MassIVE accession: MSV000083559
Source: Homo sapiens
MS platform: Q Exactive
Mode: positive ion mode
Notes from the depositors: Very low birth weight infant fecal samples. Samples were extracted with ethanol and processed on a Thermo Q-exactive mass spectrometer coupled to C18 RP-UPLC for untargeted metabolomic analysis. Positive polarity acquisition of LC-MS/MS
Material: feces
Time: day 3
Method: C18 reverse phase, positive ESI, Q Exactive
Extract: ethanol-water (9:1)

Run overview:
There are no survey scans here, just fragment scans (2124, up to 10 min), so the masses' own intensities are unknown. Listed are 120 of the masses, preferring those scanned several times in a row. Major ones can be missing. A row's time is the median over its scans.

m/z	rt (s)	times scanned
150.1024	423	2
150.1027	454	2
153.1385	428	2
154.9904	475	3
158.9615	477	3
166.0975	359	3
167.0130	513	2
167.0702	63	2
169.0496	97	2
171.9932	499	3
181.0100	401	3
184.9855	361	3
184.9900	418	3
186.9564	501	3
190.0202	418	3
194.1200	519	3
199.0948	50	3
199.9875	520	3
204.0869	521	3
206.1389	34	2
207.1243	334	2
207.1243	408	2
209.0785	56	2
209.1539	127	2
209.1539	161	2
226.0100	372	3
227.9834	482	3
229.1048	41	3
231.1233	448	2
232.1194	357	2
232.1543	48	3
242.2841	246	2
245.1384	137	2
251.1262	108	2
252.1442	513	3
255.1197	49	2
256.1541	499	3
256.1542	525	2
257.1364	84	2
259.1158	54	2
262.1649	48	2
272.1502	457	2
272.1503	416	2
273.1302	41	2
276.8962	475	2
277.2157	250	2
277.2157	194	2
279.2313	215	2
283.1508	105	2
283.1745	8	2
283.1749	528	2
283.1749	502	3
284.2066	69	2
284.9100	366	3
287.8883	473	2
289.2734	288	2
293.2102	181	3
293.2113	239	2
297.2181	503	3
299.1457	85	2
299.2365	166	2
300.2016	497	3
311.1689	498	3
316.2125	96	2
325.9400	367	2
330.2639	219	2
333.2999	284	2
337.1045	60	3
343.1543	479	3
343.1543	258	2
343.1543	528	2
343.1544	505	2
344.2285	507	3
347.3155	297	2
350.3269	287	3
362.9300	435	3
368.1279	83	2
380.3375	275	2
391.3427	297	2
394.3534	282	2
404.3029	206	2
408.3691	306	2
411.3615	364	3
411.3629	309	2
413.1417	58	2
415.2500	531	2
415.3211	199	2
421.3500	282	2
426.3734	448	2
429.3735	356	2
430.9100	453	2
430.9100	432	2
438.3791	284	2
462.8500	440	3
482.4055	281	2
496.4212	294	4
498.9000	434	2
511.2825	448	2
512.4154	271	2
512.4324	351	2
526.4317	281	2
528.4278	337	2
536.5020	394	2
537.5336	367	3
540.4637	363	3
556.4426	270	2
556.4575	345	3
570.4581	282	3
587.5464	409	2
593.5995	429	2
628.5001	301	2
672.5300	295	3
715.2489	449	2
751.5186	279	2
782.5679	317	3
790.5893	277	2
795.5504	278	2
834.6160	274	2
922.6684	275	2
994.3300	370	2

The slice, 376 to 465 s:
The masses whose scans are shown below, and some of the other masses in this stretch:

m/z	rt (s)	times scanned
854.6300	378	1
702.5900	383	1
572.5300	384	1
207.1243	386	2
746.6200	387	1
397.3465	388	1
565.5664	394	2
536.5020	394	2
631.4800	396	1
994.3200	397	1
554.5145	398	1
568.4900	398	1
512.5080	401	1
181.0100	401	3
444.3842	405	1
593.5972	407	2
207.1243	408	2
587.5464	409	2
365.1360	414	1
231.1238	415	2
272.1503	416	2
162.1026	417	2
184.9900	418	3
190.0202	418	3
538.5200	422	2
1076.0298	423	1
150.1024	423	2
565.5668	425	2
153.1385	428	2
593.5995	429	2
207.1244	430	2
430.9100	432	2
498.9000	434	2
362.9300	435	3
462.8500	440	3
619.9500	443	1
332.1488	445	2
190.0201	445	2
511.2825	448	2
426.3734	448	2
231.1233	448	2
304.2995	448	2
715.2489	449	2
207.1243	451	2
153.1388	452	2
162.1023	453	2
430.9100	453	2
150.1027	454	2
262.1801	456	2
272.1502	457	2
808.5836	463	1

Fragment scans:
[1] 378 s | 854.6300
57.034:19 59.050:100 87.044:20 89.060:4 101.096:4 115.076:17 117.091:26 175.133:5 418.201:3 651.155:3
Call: Small ions: 87.044 C4H7O2+, 59.050 C3H7O+, 57.034 C3H5O+.

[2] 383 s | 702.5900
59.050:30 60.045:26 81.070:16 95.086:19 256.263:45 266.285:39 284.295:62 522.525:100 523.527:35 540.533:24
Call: C40H80NO8+; most likely C40H79NO8 as [M+H]+. No structure assigned. Estimated probability 0.91.
Assigned peaks:
- m/z 540.533 C34H70NO3+
- m/z 522.525 C34H68NO2+
- m/z 284.295 C18H38NO+
- m/z 266.285 C18H36N+
- m/z 256.263 C16H34NO+
- m/z 95.086 C7H11+
- m/z 81.070 C6H9+
- m/z 60.045 C2H6NO+
- m/z 59.050 C3H7O+

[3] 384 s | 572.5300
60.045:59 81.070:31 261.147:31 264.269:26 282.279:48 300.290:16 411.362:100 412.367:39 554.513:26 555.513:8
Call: Small ions: 81.070 C6H9+, 60.045 C2H6NO+.

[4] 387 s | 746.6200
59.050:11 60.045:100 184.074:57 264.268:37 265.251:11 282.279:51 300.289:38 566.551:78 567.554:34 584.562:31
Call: Small ions: 60.045 C2H6NO+, 59.050 C3H7O+.

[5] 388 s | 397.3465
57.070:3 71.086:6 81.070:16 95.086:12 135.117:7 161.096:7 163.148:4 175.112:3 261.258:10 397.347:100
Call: C28H45O+; most likely C28H44O as [M+H]+. No structure assigned. Estimated probability 0.78. Likely class: Steroids and steroid derivatives.
Assigned peaks:
- m/z 397.347 precursor
- m/z 261.258 C19H33+
- m/z 175.112 C12H15O+
- m/z 163.148 C12H19+
- m/z 161.096 C11H13O+
- m/z 135.117 C10H15+
- m/z 95.086 C7H11+
- m/z 81.070 C6H9+
- m/z 71.086 C5H11+
- m/z 57.070 C4H9+

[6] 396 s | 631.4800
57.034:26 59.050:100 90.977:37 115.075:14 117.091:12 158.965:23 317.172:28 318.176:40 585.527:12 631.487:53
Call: Small ions: 59.050 C3H7O+, 57.034 C3H5O+.

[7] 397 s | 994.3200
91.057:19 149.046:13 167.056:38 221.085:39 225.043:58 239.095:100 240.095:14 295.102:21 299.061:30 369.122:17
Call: Reads as siloxane background ion. Estimated probability 0.95.

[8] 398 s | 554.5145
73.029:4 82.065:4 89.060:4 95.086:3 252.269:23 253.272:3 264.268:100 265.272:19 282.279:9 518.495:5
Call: Likely the lipid Cer 34:1;O3 (C34H67NO4, [M+H]+). Estimated probability 0.85.
Assigned peaks:
- m/z 518.495 C34H64NO2+ loss of 2 H2O
- m/z 282.279 C18H36NO+
- m/z 264.268 C18H34N+
- m/z 252.269 C17H34N+
- m/z 82.065 C5H8N+
- m/z 73.029 C3H5O2+

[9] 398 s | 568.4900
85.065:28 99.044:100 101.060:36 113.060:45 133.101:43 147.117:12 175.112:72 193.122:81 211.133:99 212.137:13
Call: Candidate ion formulas, none certain: C34H66NO5+ 0.28. Small ions: 147.117 C11H15+, 133.101 C10H13+.

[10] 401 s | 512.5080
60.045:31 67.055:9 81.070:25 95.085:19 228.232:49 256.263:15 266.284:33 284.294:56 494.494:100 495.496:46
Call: A weak lead: Cer 32:0;O2, C32H65NO3, [M+H]+. Estimated probability 0.62.
Assigned peaks:
- m/z 494.494 C32H64NO2+ loss of H2O
- m/z 284.294 C18H38NO+
- m/z 266.284 C18H36N+
- m/z 256.263 C16H34NO+
- m/z 228.232 C14H30NO+
- m/z 95.085 C7H11+
- m/z 81.070 C6H9+
- m/z 67.055 C5H7+
- m/z 60.045 C2H6NO+

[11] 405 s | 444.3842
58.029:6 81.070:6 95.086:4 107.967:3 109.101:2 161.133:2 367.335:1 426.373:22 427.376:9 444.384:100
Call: Ion formula C29H50NO2+; adduct and structure open. Estimated probability 0.94.
Assigned peaks:
- m/z 444.384 precursor
- m/z 426.373 C29H48NO+ loss of H2O
- m/z 367.335 C27H43+ loss of C2H7NO2
- m/z 161.133 C12H17+
- m/z 109.101 C8H13+
- m/z 95.086 C7H11+
- m/z 81.070 C6H9+
- m/z 58.029 C2H4NO+

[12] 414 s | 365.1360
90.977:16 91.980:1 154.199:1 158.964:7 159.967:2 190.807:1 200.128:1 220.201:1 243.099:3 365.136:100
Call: Ion formula probably C20H22NaO5+. This ion alone may not settle the call.

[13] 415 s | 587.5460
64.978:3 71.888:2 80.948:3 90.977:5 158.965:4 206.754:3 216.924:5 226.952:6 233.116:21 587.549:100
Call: Ion formula C36H72N2NaO2+; adduct and structure open. This ion alone may not settle the call.

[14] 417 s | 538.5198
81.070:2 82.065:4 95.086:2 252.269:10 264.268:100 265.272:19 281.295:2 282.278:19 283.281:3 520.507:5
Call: The fragments point to ceramide: Cer 18:1;O2/16:0, C34H67NO3, [M+H]+. Double-bond positions are not determined.
Assigned peaks:
- m/z 520.507 C34H66NO2+ loss of H2O
- m/z 282.278 C18H36NO+
- m/z 264.268 C18H34N+
- m/z 252.269 C17H34N+

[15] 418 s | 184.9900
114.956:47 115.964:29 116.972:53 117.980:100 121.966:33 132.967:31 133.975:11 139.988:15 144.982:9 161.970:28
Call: Reads as inorganic or metal-containing ion. Estimated probability 0.80.

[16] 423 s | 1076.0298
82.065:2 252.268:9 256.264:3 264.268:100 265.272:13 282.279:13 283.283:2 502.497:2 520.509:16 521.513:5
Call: Appears at about the same time as scan 14, and the two masses fit one molecule, C34H67NO3, as [M+H]+ there and [2M+H]+ here. That would make the ion C68H135N2O6+.
Assigned peaks:
- m/z 282.279 C18H36NO+
- m/z 264.268 C18H34N+
- m/z 252.268 C17H34N+

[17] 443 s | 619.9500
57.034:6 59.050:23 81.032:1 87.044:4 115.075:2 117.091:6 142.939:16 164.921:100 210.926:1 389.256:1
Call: Small ions: 59.050 C3H7O+, 57.034 C3H5O+.

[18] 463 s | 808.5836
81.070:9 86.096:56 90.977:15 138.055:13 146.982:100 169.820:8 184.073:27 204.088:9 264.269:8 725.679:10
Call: C44H84NNaO8P+; most likely C44H84NO8P as [M+Na]+. No structure assigned. Estimated probability 0.80. Likely class: Glycerophospholipids.
Assigned peaks:
- m/z 264.269 C18H34N+
- m/z 204.088 C8H14NO5+
- m/z 146.982 C2H5NaO4P+
- m/z 138.055 C7H8NO2+
- m/z 86.096 C5H12N+
- m/z 81.070 C6H9+

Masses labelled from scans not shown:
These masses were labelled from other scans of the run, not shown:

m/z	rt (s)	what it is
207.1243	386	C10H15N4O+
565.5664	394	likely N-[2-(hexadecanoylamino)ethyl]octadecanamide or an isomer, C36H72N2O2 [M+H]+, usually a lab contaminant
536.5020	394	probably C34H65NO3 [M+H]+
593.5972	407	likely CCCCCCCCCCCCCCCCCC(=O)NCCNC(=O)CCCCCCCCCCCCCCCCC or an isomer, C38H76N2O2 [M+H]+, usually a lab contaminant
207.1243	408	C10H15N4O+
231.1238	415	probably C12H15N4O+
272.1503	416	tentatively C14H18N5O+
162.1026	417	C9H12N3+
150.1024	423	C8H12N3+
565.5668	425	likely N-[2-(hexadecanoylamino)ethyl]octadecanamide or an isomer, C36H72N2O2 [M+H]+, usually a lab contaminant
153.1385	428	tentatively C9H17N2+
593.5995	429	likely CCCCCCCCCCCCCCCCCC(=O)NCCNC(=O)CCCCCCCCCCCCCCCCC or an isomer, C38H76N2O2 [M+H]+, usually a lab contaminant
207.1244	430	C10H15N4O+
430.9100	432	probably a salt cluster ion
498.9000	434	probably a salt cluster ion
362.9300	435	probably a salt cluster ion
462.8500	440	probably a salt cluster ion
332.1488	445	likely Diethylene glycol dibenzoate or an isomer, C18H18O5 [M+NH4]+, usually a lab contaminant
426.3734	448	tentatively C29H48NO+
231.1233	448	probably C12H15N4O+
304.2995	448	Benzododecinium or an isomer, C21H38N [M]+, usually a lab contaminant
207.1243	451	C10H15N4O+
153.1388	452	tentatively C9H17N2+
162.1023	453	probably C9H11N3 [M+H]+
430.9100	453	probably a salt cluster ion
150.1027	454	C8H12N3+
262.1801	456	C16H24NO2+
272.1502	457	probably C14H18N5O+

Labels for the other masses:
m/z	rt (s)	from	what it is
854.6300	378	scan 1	unknown
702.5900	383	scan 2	probably C40H79NO8 [M+H]+
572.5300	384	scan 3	unknown
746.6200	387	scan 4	unknown
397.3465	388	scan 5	probably C28H44O [M+H]+
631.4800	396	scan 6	unknown
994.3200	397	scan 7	probably a siloxane background ion
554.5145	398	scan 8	likely Cer 34:1;O3, C34H67NO4 [M+H]+
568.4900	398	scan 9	unknown
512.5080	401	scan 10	tentatively Cer 32:0;O2, C32H65NO3 [M+H]+
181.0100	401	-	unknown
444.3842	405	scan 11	C29H50NO2+
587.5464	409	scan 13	probably C36H72N2NaO2+
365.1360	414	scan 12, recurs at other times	tentatively C20H22NaO5+ (perhaps background, or a peak's tail)
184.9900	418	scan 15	probably an inorganic or metal-containing ion
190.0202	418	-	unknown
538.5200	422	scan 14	Cer 18:1;O2/16:0, C34H67NO3 [M+H]+
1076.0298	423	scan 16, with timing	probably [2M+H]+ of the molecule that gives 538.5200 (Cer 18:1;O2/16:0)
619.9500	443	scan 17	unknown
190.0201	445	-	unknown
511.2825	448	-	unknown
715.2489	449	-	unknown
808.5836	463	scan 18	probably C44H84NO8P [M+Na]+

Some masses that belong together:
- At 422 s, 2 masses probably come from one molecule, Cer 18:1;O2/16:0 (C34H67NO3): 538.5200 [M+H]+ and 1076.0298 [2M+H]+.